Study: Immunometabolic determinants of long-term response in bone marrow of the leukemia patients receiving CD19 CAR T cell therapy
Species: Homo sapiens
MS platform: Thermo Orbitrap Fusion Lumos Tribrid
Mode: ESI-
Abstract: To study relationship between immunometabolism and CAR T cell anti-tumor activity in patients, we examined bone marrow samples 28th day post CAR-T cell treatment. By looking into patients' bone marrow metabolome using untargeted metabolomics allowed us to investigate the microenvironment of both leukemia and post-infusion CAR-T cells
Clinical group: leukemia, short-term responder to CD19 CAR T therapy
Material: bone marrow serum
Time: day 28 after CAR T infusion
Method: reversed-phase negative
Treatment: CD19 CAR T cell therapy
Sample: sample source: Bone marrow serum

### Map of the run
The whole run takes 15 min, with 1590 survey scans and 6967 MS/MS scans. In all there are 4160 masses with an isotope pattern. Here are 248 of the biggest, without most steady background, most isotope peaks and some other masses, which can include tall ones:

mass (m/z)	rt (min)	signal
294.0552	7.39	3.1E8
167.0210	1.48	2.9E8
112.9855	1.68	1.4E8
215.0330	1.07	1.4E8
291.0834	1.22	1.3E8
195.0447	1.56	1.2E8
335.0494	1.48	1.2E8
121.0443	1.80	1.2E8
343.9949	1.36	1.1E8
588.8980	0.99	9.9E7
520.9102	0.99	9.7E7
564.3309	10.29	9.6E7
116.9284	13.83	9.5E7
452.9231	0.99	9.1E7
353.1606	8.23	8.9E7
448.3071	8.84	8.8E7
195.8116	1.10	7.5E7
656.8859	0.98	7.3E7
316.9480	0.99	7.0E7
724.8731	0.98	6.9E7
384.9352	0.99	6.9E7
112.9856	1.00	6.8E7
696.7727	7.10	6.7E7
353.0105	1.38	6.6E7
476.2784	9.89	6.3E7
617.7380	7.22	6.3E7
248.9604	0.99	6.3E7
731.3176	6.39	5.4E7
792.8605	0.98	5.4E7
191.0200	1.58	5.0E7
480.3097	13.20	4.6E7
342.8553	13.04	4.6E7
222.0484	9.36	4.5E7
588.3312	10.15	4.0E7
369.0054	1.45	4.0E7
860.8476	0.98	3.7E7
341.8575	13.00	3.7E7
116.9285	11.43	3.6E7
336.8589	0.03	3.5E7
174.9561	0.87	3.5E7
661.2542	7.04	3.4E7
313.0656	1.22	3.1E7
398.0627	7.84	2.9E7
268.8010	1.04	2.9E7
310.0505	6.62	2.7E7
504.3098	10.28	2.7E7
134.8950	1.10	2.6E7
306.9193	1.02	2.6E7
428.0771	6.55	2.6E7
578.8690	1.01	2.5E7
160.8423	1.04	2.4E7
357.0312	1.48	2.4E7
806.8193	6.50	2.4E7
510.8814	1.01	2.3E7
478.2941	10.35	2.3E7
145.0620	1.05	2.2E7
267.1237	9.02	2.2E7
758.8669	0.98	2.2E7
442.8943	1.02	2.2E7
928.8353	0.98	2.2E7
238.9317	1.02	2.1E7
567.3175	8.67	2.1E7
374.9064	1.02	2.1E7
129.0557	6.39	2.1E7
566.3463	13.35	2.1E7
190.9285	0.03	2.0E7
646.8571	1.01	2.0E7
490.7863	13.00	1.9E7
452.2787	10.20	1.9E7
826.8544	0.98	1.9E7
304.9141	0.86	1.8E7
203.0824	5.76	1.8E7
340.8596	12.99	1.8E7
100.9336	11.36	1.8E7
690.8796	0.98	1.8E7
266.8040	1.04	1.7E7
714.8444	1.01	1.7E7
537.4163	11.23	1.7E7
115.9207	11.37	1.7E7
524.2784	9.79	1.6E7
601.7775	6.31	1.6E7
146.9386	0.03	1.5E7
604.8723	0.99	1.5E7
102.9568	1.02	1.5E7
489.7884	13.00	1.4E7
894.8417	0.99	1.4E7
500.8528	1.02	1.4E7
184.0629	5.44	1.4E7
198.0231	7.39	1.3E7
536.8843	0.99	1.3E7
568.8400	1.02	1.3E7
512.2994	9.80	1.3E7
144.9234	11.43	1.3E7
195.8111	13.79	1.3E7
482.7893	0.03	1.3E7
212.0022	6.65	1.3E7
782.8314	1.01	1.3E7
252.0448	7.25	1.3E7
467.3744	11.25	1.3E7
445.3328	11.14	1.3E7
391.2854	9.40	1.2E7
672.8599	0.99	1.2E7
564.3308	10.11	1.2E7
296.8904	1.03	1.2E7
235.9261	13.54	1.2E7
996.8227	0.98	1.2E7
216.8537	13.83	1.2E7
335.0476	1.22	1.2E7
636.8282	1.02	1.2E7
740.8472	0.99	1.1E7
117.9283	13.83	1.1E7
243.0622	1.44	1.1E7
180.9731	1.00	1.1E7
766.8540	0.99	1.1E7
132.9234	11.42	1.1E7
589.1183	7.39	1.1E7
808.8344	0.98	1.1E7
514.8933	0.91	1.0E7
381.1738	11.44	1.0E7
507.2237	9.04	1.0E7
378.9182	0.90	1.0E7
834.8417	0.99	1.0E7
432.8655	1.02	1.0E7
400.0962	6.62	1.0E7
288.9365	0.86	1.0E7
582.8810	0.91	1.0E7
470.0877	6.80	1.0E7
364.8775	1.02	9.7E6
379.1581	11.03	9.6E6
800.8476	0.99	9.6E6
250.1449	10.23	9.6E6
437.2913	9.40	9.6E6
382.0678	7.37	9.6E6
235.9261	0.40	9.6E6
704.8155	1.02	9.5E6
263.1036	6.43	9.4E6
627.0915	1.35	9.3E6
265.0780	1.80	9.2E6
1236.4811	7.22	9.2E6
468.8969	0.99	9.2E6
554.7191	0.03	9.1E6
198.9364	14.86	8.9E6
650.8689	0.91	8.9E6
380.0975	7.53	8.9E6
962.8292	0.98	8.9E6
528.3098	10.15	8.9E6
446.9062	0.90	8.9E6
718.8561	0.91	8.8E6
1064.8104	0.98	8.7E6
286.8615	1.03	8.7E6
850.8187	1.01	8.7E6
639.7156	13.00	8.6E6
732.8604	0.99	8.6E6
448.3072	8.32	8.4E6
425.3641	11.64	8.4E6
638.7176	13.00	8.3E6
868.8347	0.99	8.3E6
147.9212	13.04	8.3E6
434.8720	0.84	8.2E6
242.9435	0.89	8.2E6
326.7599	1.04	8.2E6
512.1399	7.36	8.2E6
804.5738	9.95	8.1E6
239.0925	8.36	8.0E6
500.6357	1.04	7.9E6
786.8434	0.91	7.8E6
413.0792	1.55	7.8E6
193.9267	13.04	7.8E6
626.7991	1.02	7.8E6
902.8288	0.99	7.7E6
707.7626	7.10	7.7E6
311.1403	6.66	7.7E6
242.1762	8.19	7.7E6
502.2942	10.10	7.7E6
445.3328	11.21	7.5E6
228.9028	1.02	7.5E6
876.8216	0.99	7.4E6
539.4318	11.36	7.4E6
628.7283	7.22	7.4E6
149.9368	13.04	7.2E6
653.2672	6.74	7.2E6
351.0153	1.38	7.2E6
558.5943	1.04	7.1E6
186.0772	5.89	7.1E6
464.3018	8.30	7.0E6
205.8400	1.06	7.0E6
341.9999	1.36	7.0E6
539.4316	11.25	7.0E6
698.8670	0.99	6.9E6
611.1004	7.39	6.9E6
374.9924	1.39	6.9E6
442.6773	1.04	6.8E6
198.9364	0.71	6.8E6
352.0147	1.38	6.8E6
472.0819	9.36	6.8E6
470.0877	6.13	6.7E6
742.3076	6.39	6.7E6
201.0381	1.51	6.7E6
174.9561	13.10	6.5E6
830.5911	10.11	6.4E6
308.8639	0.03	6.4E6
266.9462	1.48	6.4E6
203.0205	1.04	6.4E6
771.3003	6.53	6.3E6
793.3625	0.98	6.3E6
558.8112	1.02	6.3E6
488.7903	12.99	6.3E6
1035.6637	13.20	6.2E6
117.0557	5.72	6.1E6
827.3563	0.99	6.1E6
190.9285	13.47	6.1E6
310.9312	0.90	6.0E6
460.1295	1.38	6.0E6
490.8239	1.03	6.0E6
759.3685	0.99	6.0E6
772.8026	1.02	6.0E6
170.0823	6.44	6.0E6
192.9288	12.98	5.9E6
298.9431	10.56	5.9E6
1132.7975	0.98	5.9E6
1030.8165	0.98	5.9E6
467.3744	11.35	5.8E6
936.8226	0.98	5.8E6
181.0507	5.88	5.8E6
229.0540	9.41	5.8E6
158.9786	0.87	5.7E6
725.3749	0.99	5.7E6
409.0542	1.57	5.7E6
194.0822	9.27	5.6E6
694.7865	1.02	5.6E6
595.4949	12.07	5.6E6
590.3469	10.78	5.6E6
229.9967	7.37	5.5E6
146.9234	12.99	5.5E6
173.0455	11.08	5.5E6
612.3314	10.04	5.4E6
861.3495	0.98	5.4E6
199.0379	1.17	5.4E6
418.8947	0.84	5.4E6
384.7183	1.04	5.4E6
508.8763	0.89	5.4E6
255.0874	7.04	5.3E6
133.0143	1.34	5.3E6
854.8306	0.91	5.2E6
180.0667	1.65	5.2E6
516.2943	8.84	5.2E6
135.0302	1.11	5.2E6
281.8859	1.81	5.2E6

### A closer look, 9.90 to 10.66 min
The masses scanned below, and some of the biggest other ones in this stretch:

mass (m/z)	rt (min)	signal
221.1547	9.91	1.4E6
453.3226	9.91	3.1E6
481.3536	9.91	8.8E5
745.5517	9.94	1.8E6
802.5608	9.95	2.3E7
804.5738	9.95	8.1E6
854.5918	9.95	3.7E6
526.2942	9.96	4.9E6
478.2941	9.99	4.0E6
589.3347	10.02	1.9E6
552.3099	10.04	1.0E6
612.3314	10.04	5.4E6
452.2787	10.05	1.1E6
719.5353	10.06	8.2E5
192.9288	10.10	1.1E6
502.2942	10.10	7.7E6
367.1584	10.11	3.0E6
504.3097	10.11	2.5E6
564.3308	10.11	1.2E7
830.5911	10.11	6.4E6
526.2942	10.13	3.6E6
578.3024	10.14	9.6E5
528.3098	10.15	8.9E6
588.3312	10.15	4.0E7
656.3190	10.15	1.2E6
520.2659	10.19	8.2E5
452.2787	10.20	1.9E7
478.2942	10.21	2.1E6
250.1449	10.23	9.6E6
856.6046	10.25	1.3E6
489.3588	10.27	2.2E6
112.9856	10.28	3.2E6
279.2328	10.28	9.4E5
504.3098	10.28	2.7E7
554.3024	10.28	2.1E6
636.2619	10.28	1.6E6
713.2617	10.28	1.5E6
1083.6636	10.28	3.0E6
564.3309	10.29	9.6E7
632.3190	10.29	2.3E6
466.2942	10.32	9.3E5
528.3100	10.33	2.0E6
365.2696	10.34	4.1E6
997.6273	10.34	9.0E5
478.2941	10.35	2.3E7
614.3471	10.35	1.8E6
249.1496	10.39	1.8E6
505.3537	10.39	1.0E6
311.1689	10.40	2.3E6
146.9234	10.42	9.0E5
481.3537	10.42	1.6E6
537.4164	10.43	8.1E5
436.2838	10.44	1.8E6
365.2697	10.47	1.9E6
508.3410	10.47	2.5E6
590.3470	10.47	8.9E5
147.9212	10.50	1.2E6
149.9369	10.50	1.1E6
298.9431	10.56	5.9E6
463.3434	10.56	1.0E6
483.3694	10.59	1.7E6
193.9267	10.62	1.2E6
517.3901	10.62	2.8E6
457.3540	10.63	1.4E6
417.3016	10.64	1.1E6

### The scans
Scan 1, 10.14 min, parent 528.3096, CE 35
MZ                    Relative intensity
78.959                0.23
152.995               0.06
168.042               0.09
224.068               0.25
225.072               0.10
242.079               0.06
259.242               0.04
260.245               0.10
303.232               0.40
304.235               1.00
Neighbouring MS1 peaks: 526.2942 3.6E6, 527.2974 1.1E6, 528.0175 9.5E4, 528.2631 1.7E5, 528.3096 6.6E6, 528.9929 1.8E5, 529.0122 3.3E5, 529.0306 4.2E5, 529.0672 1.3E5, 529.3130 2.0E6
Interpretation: Ion formula C27H47NO7P-; adduct and structure open.

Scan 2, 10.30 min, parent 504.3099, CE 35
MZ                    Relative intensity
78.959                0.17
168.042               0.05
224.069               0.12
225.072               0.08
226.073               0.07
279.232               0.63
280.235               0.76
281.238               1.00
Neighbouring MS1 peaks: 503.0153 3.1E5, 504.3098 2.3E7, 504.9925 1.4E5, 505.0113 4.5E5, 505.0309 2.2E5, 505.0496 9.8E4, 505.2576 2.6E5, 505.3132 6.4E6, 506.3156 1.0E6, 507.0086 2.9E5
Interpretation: Ion C25H47NO7P-, likely [M-H]- of C25H48NO7P; structure open. (p = 0.95). Class: Glycerophospholipids.
Possible structures for C25H48NO7P [M-H]- (probability):
CCCCCC=CCC=CCCCCCCCC(=O)OCC(O)COP(=O)(O)OCCN(C)C (in silico), p=14%
CCCCCC=CCC=CCCCCCCCC(=O)OC(CO)COP(=O)(O)OCCN(C)C, p=6%
none of these, p=80%
Peak assignments:
m/z 279.232 C18H31O2-
m/z 224.069 C7H15NO5P-
m/z 168.042 C4H11NO4P-
m/z 78.959 O3P-

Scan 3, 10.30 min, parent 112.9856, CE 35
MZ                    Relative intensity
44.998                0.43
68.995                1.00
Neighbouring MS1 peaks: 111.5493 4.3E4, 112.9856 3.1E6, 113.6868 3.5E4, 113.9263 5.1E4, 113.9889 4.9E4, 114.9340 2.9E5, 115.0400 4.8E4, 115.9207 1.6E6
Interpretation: Ion formula C2F3O2-; adduct and structure open. (p = 0.98). Class: Carboxylic acids and derivatives. Possibly formed in the source.
Peak assignments:
m/z 68.995 CF3-

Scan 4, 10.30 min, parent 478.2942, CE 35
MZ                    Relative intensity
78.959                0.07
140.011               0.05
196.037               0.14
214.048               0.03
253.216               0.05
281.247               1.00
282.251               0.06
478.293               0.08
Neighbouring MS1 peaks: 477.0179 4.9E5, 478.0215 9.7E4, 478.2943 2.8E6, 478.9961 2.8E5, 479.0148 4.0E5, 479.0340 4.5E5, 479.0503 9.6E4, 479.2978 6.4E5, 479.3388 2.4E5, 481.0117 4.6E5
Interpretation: [M-H]- of LPE 18:1, C23H46NO7P (rule-based lipid annotation). The chain is known only by its carbons and double bonds.
Peak assignments:
m/z 478.293 precursor
m/z 281.247 C18H33O2-
m/z 253.216 C16H29O2-
m/z 196.037 C5H11NO5P-
m/z 140.011 C2H7NO4P-
m/z 78.959 O3P-

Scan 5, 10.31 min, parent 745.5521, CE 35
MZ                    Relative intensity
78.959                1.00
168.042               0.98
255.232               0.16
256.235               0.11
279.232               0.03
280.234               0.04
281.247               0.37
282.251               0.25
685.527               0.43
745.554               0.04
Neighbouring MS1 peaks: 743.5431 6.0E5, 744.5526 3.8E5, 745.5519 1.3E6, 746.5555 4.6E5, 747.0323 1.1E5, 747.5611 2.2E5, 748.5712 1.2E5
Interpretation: [M+HCOO]- of SM 34:2;O2, C39H77N2O6P (rule-based lipid annotation).
Peak assignments:
m/z 745.554 precursor
m/z 281.247 C18H33O2-
m/z 255.232 C16H31O2-
m/z 168.042 C4H11NO4P-
m/z 78.959 O3P-

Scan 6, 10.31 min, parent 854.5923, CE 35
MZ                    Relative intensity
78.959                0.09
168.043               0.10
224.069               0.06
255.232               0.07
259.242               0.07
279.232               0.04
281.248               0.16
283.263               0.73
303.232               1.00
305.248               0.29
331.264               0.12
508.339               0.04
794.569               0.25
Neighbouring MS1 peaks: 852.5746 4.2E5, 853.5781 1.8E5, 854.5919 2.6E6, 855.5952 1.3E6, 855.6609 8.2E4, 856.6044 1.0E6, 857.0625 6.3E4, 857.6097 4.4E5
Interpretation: Level 3: PC 18:0_20:4 | C46H84NO8P | [M+HCOO]-. Chain lengths come from the fragments; sn-positions and double-bond positions are open.
Peak assignments:
m/z 283.263 C18H35O2-
m/z 281.248 C18H33O2-
m/z 279.232 C18H31O2-
m/z 259.242 C19H31-
m/z 255.232 C16H31O2-
m/z 224.069 C7H15NO5P-
m/z 168.043 C4H11NO4P-
m/z 78.959 O3P-

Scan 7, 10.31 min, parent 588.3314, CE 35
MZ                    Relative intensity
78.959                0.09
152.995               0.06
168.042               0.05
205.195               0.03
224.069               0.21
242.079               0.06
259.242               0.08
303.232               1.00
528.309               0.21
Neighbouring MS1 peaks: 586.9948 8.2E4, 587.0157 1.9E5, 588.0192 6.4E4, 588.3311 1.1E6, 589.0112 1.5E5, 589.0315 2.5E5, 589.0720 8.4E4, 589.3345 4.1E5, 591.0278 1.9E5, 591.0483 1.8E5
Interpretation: [M+HCOO]- of LPC 20:4, C28H50NO7P (rule-based lipid annotation). The chain is known only by its carbons and double bonds.
Peak assignments:
m/z 303.232 C20H31O2-
m/z 259.242 C19H31-
m/z 242.079 C7H17NO6P-
m/z 224.069 C7H15NO5P-
m/z 168.042 C4H11NO4P-
m/z 152.995 C3H6O5P-
m/z 78.959 O3P-

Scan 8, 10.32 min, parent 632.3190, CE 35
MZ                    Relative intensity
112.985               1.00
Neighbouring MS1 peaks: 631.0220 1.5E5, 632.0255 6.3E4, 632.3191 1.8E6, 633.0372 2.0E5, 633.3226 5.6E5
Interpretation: Ion formula C28H52NNaO11P-; adduct and structure open. This ion alone may not settle the call. (p = 0.96).
Peak assignments:
m/z 112.985 C2H2NaO4-

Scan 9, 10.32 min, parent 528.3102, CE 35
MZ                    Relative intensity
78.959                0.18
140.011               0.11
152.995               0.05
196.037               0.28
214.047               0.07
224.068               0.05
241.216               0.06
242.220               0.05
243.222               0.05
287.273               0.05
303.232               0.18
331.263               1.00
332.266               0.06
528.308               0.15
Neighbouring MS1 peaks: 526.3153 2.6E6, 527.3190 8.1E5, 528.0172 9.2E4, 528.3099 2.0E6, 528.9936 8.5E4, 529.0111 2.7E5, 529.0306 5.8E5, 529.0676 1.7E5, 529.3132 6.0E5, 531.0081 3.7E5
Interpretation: Fragments are those of a lysophosphatidylethanolamine. Mass fits LPE 22:4, C27H48NO7P, as [M-H]-. The chain is known only by its carbons and double bonds.
Peak assignments:
m/z 528.308 precursor
m/z 331.263 C22H35O2-
m/z 303.232 C20H31O2-
m/z 287.273 C21H35-
m/z 241.216 C15H29O2-
m/z 224.068 C7H15NO5P-
m/z 214.047 C5H13NO6P-
m/z 196.037 C5H11NO5P-
m/z 152.995 C3H6O5P-
m/z 140.011 C2H7NO4P-
m/z 78.959 O3P-

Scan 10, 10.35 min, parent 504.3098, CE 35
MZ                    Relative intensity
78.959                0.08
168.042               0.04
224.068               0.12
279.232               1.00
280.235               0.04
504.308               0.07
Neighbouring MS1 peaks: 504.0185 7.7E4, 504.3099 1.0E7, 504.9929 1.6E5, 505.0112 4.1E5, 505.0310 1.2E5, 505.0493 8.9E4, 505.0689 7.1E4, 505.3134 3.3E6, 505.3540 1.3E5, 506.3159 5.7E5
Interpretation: Ion formula C25H47NO7P-; adduct and structure open. (p = 1.00). Class: Glycerophospholipids.
Peak assignments:
m/z 504.308 precursor
m/z 279.232 C18H31O2-
m/z 224.068 C7H15NO5P-
m/z 78.959 O3P-

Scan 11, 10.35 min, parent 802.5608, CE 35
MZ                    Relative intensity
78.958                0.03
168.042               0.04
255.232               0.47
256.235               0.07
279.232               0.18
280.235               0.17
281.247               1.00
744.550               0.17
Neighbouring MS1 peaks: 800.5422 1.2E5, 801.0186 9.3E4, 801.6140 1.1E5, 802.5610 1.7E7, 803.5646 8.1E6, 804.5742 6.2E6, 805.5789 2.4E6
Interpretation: Ion C43H81NO10P-, likely [M+HCOO]- of C42H80NO8P; structure open. (p = 0.93). Class: Glycerophospholipids.
Peak assignments:
m/z 744.550 C41H79NO8P-
m/z 281.247 C18H33O2-
m/z 279.232 C18H31O2-
m/z 255.232 C16H31O2-
m/z 168.042 C4H11NO4P-

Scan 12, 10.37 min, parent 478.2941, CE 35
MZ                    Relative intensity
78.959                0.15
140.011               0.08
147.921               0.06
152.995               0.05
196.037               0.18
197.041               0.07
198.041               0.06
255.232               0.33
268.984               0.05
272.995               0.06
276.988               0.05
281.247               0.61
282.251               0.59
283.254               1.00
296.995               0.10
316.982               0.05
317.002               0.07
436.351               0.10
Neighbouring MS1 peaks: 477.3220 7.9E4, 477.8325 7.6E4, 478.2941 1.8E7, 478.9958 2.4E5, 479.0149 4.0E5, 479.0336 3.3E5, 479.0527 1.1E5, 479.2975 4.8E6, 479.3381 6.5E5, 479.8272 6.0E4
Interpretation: Level 3: LPE 18:1 | C23H46NO7P | [M-H]-. The chain is known only by its carbons and double bonds.
Peak assignments:
m/z 281.247 C18H33O2-
m/z 255.232 C16H31O2-
m/z 196.037 C5H11NO5P-
m/z 152.995 C3H6O5P-
m/z 140.011 C2H7NO4P-
m/z 78.959 O3P-

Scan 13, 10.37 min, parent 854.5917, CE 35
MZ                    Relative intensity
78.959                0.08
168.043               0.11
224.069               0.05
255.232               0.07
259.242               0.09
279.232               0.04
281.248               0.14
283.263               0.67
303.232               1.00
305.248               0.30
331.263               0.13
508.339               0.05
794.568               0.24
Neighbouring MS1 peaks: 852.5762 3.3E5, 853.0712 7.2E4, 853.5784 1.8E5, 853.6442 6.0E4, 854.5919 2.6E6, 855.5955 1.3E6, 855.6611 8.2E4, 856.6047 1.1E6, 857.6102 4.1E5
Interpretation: Fragments are those of a phosphatidylcholine. Mass fits PC 18:0_20:4, C46H84NO8P, as [M+HCOO]-. Chain lengths come from the fragments; sn-positions and double-bond positions are open.
Peak assignments:
m/z 794.568 C45H81NO8P-
m/z 508.339 C25H51NO7P-
m/z 331.263 C22H35O2-
m/z 305.248 C20H33O2-
m/z 303.232 C20H31O2-
m/z 283.263 C18H35O2-
m/z 281.248 C18H33O2-
m/z 259.242 C19H31-
m/z 255.232 C16H31O2-
m/z 224.069 C7H15NO5P-
m/z 168.043 C4H11NO4P-
m/z 78.959 O3P-

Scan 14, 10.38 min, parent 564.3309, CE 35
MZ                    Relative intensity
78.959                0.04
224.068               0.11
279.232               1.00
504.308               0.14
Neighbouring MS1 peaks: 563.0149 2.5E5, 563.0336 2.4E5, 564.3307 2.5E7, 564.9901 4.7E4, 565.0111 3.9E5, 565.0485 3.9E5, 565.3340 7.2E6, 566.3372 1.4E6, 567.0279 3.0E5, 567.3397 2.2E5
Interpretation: Level 3: LPC 18:2 | C26H50NO7P | [M+HCOO]-.
Peak assignments:
m/z 504.308 C25H47NO7P-
m/z 279.232 C18H31O2-
m/z 224.068 C7H15NO5P-
m/z 78.959 O3P-

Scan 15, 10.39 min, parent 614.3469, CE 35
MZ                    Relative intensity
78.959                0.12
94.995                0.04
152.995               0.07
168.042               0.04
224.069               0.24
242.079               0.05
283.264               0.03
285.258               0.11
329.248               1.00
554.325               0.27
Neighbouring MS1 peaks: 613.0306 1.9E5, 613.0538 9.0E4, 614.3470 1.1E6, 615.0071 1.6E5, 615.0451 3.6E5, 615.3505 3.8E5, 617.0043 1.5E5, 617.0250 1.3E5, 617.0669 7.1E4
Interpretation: [M+HCOO]- of LPC 22:5, C30H52NO7P (rule-based lipid annotation). Double-bond position and branching are not determined.
Peak assignments:
m/z 285.258 C21H33-
m/z 242.079 C7H17NO6P-
m/z 224.069 C7H15NO5P-
m/z 152.995 C3H6O5P-
m/z 78.959 O3P-

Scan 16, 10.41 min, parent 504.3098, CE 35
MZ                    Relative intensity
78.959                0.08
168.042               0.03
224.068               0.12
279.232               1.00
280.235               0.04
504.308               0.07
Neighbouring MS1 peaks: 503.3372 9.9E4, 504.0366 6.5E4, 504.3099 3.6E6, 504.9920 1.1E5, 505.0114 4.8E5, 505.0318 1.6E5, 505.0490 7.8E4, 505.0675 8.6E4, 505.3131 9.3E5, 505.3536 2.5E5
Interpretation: Appears at about the same time as scan 14, whose fragments include this mass, so it may be a piece broken off in the ion source. Going by this scan only: Ion C25H47NO7P-, likely [M-H]- of C25H48NO7P; structure open. (p = 0.99). Class: Glycerophospholipids.
Possible structures for C25H48NO7P [M-H]- (probability):
CCCCCC=CCC=CCCCCCCCC(=O)OCC(O)COP(=O)(O)OCCN(C)C (in silico), p=13%
CCCCCC=CCC=CCCCCCCCC(=O)OC(CO)COP(=O)(O)OCCN(C)C, p=13%
none of these, p=74%
Peak assignments:
m/z 504.308 precursor
m/z 279.232 C18H31O2-
m/z 224.068 C7H15NO5P-
m/z 78.959 O3P-

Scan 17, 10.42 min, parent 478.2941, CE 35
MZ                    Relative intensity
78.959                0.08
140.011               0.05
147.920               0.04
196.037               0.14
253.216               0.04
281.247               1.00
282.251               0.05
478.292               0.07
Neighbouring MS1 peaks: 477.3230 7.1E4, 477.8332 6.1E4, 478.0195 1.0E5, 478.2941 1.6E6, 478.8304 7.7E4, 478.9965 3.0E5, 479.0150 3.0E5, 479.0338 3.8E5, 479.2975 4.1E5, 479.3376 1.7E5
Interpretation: [M-H]- of LPE 18:1, C23H46NO7P (rule-based lipid annotation). Double-bond position and branching are not determined.
Peak assignments:
m/z 478.292 precursor
m/z 281.247 C18H33O2-
m/z 253.216 C16H29O2-
m/z 196.037 C5H11NO5P-
m/z 140.011 C2H7NO4P-
m/z 78.959 O3P-

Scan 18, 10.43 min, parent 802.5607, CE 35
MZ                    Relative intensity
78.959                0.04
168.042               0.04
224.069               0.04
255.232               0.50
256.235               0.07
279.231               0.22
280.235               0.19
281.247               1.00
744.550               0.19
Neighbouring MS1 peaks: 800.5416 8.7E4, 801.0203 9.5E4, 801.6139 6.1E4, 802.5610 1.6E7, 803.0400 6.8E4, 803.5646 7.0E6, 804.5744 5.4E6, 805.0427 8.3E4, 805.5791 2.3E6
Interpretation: Ion C43H81NO10P-, likely [M+HCOO]- of C42H80NO8P; structure open. (p = 0.93). Class: Glycerophospholipids.
Peak assignments:
m/z 744.550 C41H79NO8P-
m/z 281.247 C18H33O2-
m/z 279.231 C18H31O2-
m/z 255.232 C16H31O2-
m/z 168.042 C4H11NO4P-

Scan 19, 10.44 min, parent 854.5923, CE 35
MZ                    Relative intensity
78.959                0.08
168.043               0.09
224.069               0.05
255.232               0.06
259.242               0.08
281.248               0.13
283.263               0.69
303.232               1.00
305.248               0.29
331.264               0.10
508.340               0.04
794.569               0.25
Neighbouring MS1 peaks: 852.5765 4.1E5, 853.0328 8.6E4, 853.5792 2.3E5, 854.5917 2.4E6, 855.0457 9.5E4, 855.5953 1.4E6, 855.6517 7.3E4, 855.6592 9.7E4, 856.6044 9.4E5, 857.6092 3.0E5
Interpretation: PC 18:0_20:4, C46H84NO8P, [M+HCOO]-; phosphatidylcholine by its class-specific fragments. Double-bond positions are not determined.
Peak assignments:
m/z 283.263 C18H35O2-
m/z 281.248 C18H33O2-
m/z 259.242 C19H31-
m/z 255.232 C16H31O2-
m/z 224.069 C7H15NO5P-
m/z 168.043 C4H11NO4P-
m/z 78.959 O3P-

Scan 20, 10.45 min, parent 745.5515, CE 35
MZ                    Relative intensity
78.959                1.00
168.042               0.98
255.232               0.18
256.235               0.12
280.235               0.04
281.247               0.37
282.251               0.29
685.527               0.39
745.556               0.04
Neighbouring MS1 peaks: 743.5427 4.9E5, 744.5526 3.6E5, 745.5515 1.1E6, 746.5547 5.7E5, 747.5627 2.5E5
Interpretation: Lipid: SM 34:2;O2 (C39H77N2O6P, [M+HCOO]-). Only the total of carbons and double bonds is known.
Peak assignments:
m/z 685.527 C38H74N2O6P-
m/z 281.247 C18H33O2-
m/z 255.232 C16H31O2-
m/z 168.042 C4H11NO4P-
m/z 78.959 O3P-

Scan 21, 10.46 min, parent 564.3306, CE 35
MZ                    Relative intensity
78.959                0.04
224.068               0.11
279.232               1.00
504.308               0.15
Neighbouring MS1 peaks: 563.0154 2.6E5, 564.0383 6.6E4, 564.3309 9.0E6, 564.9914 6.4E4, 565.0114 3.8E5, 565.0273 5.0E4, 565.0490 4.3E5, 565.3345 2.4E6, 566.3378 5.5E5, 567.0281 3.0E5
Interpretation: LPC 18:2, C26H50NO7P, [M+HCOO]-; lysophosphatidylcholine by its class-specific fragments. Double-bond position and branching are not determined.
Peak assignments:
m/z 504.308 C25H47NO7P-
m/z 279.232 C18H31O2-
m/z 224.068 C7H15NO5P-
m/z 78.959 O3P-

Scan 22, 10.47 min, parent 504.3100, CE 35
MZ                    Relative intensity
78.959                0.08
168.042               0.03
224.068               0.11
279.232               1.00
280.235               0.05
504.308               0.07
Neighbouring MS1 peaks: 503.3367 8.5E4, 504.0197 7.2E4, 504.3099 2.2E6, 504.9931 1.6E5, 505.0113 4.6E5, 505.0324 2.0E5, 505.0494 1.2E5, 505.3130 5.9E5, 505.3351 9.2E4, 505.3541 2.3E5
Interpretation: Appears at about the same time as scan 14, which has this ion among its fragments, so it may be a piece broken off in the ion source. Without that clue: Ion C25H47NO7P-, likely [M-H]- of C25H48NO7P; structure open. (p = 0.99). Class: Glycerophospholipids.
Possible structures for C25H48NO7P [M-H]- (probability):
CCCCCC=CCC=CCCCCCCCC(=O)OCC(O)COP(=O)(O)OCCN(C)C (in silico), p=13%
CCCCCC=CCC=CCCCCCCCC(=O)OC(CO)COP(=O)(O)OCCN(C)C, p=13%
none of these, p=74%
Peak assignments:
m/z 504.308 precursor
m/z 279.232 C18H31O2-
m/z 224.068 C7H15NO5P-
m/z 78.959 O3P-

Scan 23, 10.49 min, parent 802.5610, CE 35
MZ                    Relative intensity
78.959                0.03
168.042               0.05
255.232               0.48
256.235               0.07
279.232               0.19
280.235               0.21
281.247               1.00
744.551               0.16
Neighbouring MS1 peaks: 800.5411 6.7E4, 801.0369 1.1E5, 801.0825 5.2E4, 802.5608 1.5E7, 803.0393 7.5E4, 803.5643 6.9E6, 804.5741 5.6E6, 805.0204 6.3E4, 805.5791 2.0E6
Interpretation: Ion C43H81NO10P-, likely [M+HCOO]- of C42H80NO8P; structure open. (p = 0.93). Class: Glycerophospholipids.
Peak assignments:
m/z 744.551 C41H79NO8P-
m/z 281.247 C18H33O2-
m/z 279.232 C18H31O2-
m/z 255.232 C16H31O2-
m/z 168.042 C4H11NO4P-

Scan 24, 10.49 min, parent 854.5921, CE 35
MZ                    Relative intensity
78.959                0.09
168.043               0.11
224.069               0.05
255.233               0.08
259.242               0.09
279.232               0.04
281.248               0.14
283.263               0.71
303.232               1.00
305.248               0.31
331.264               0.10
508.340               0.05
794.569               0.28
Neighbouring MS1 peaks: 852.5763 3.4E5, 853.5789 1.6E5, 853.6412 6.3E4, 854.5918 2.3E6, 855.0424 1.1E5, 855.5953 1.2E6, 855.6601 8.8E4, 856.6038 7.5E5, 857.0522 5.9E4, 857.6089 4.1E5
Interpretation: [M+HCOO]- of PC 18:0_20:4, C46H84NO8P (rule-based lipid annotation).
Peak assignments:
m/z 283.263 C18H35O2-
m/z 281.248 C18H33O2-
m/z 279.232 C18H31O2-
m/z 259.242 C19H31-
m/z 255.233 C16H31O2-
m/z 224.069 C7H15NO5P-
m/z 168.043 C4H11NO4P-
m/z 78.959 O3P-

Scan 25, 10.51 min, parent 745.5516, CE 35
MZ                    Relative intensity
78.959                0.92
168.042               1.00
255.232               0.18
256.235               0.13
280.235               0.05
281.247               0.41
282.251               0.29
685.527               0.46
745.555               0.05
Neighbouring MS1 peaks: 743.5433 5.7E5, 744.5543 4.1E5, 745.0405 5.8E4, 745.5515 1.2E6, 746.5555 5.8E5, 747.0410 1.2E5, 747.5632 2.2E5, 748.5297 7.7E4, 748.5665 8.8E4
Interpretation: sphingomyelin; SM 34:2;O2; C39H77N2O6P; [M+HCOO]-.
Peak assignments:
m/z 745.555 precursor
m/z 685.527 C38H74N2O6P-
m/z 281.247 C18H33O2-
m/z 255.232 C16H31O2-
m/z 168.042 C4H11NO4P-
m/z 78.959 O3P-

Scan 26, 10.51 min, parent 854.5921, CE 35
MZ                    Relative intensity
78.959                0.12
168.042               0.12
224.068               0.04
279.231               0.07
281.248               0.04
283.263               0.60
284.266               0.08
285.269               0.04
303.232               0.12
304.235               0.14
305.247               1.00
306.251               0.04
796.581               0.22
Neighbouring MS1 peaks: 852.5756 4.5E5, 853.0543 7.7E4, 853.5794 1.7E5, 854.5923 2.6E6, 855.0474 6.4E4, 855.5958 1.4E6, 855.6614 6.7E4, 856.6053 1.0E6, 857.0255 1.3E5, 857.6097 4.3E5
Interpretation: Ion C47H85NO10P-, likely [M+HCOO]- of C46H84NO8P; structure open. (p = 0.97). Class: Glycerophospholipids.
Peak assignments:
m/z 796.581 C45H83NO8P-
m/z 305.247 C20H33O2-
m/z 303.232 C20H31O2-
m/z 283.263 C18H35O2-
m/z 281.248 C18H33O2-
m/z 279.231 C18H31O2-
m/z 168.042 C4H11NO4P-
m/z 78.959 O3P-

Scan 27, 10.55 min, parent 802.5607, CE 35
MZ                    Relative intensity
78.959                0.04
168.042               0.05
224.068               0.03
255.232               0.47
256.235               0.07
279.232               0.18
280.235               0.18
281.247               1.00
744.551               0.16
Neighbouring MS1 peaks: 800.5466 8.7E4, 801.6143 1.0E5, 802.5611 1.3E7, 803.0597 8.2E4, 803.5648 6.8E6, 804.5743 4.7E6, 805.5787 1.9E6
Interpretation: Ion C43H81NO10P-, likely [M+HCOO]- of C42H80NO8P; structure open. (p = 0.93). Class: Glycerophospholipids.
Peak assignments:
m/z 744.551 C41H79NO8P-
m/z 281.247 C18H33O2-
m/z 279.232 C18H31O2-
m/z 255.232 C16H31O2-
m/z 168.042 C4H11NO4P-
m/z 78.959 O3P-

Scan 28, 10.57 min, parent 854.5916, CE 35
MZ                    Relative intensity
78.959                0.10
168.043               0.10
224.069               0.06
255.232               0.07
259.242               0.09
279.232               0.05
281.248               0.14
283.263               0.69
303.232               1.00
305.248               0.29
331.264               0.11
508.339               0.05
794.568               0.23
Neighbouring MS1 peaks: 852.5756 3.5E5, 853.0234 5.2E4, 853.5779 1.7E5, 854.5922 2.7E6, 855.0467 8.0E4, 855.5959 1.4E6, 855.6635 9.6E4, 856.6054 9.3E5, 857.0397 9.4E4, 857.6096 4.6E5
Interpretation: Fragments are those of a phosphatidylcholine. Mass fits PC 18:0_20:4, C46H84NO8P, as [M+HCOO]-.
Peak assignments:
m/z 794.568 C45H81NO8P-
m/z 508.339 C25H51NO7P-
m/z 283.263 C18H35O2-
m/z 281.248 C18H33O2-
m/z 279.232 C18H31O2-
m/z 259.242 C19H31-
m/z 255.232 C16H31O2-
m/z 224.069 C7H15NO5P-
m/z 168.043 C4H11NO4P-
m/z 78.959 O3P-

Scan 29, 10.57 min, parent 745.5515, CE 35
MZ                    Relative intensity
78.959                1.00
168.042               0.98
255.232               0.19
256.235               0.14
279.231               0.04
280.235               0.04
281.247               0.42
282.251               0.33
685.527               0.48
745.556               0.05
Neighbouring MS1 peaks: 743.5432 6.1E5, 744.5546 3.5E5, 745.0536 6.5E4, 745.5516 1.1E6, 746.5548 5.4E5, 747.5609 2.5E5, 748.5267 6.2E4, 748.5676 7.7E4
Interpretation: Fragments are those of a sphingomyelin. Mass fits SM 34:2;O2, C39H77N2O6P, as [M+HCOO]-.
Peak assignments:
m/z 685.527 C38H74N2O6P-
m/z 281.247 C18H33O2-
m/z 255.232 C16H31O2-
m/z 168.042 C4H11NO4P-
m/z 78.959 O3P-

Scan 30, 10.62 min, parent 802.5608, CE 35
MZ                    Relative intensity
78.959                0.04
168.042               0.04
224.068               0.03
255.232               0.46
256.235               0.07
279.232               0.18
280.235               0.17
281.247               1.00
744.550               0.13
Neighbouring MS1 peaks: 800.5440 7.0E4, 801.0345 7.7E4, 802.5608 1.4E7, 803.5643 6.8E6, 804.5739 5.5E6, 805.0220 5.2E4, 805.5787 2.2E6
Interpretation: Ion C43H81NO10P-, likely [M+HCOO]- of C42H80NO8P; structure open. (p = 0.93). Class: Glycerophospholipids.
Peak assignments:
m/z 744.550 C41H79NO8P-
m/z 281.247 C18H33O2-
m/z 279.232 C18H31O2-
m/z 255.232 C16H31O2-
m/z 168.042 C4H11NO4P-

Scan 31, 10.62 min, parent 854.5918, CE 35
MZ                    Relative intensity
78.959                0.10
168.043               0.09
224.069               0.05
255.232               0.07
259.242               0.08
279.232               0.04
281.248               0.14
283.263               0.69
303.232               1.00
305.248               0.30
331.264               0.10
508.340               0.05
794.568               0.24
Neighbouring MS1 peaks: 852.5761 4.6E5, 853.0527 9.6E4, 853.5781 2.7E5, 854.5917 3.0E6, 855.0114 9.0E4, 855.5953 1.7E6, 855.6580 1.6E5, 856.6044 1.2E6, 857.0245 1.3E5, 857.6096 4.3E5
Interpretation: PC 18:0_20:4, C46H84NO8P, [M+HCOO]-; phosphatidylcholine by its class-specific fragments. Double-bond positions are not determined.
Peak assignments:
m/z 794.568 C45H81NO8P-
m/z 283.263 C18H35O2-
m/z 281.248 C18H33O2-
m/z 259.242 C19H31-
m/z 255.232 C16H31O2-
m/z 224.069 C7H15NO5P-
m/z 168.043 C4H11NO4P-
m/z 78.959 O3P-

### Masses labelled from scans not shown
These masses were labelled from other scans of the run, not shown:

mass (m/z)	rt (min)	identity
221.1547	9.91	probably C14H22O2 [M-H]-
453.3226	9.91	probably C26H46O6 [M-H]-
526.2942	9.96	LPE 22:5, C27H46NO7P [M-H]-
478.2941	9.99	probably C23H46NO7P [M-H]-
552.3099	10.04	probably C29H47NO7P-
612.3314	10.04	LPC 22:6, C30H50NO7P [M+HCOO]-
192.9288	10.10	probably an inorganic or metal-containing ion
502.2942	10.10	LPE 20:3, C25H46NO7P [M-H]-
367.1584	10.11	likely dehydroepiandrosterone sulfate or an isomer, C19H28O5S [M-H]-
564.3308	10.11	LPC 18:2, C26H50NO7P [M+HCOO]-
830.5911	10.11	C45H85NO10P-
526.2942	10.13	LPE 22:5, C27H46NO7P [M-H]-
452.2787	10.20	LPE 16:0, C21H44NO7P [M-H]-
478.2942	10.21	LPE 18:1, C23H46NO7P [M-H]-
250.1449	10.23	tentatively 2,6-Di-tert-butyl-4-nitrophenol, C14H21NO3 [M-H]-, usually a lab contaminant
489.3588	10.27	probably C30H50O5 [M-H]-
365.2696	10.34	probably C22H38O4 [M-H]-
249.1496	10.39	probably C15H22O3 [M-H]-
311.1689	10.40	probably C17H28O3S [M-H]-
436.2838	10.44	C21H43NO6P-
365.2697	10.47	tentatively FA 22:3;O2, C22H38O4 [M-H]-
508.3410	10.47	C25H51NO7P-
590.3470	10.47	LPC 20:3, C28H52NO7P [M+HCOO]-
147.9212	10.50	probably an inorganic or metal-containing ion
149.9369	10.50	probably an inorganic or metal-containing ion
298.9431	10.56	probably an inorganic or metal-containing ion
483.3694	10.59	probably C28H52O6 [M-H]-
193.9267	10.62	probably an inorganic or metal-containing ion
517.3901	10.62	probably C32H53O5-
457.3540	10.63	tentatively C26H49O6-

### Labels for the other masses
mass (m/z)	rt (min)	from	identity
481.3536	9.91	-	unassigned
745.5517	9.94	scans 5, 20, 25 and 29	SM 34:2;O2, C39H77N2O6P [M+HCOO]-
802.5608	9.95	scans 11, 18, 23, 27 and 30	probably C42H80NO8P [M+HCOO]-
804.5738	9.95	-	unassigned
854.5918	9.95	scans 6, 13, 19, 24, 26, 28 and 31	PC 18:0_20:4, C46H84NO8P [M+HCOO]-
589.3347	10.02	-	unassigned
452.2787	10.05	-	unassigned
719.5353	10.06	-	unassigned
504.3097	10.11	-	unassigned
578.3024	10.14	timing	probably [M+Cl]- of the molecule that gives 588.3312 (LPC 20:4)
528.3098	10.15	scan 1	probably C27H47NO7P-
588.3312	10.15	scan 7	LPC 20:4, C28H50NO7P [M+HCOO]-
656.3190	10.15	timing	probably [M+HCOO+HCOONa]- of the molecule that gives 588.3312 (LPC 20:4)
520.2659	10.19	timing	probably [M-H+HCOONa]- of the molecule that gives 452.2787 (LPE 16:0)
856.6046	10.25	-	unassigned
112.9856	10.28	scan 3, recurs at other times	C2F3O2- (perhaps background, or a peak's tail)
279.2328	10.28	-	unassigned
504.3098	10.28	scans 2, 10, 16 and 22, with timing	C25H47NO7P-, probably an in-source fragment of the molecule that gives 564.3309 (LPC 18:2)
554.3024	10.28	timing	probably [M+Cl]- of the molecule that gives 564.3309 (LPC 18:2)
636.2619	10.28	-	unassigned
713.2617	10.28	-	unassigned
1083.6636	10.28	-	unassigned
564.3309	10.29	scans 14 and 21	LPC 18:2, C26H50NO7P [M+HCOO]-
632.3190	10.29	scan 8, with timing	probably [M+HCOO+HCOONa]- of the molecule that gives 564.3309 (LPC 18:2)
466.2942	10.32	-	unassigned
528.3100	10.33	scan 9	LPE 22:4, C27H48NO7P [M-H]-
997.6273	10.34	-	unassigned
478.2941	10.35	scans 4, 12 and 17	LPE 18:1, C23H46NO7P [M-H]-
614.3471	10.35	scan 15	LPC 22:5, C30H52NO7P [M+HCOO]-
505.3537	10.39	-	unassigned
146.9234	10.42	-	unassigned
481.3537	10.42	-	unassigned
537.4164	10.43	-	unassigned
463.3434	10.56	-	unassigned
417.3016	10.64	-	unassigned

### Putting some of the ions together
- At 10.15 min, 3 masses probably come from one molecule, LPC 20:4 (C28H50NO7P): 588.3312 [M+HCOO]-, 578.3024 [M+Cl]- and 656.3190 [M+HCOO+HCOONa]-.
- At 10.20 min, 2 masses probably come from one molecule, LPE 16:0 (C21H44NO7P): 452.2787 [M-H]- and 520.2659 [M-H+HCOONa]-.
- At 10.29 min, 4 masses probably come from one molecule, LPC 18:2 (C26H50NO7P): 564.3309 [M+HCOO]-, 554.3024 [M+Cl]-, 632.3190 [M+HCOO+HCOONa]- and 504.3098 fragment.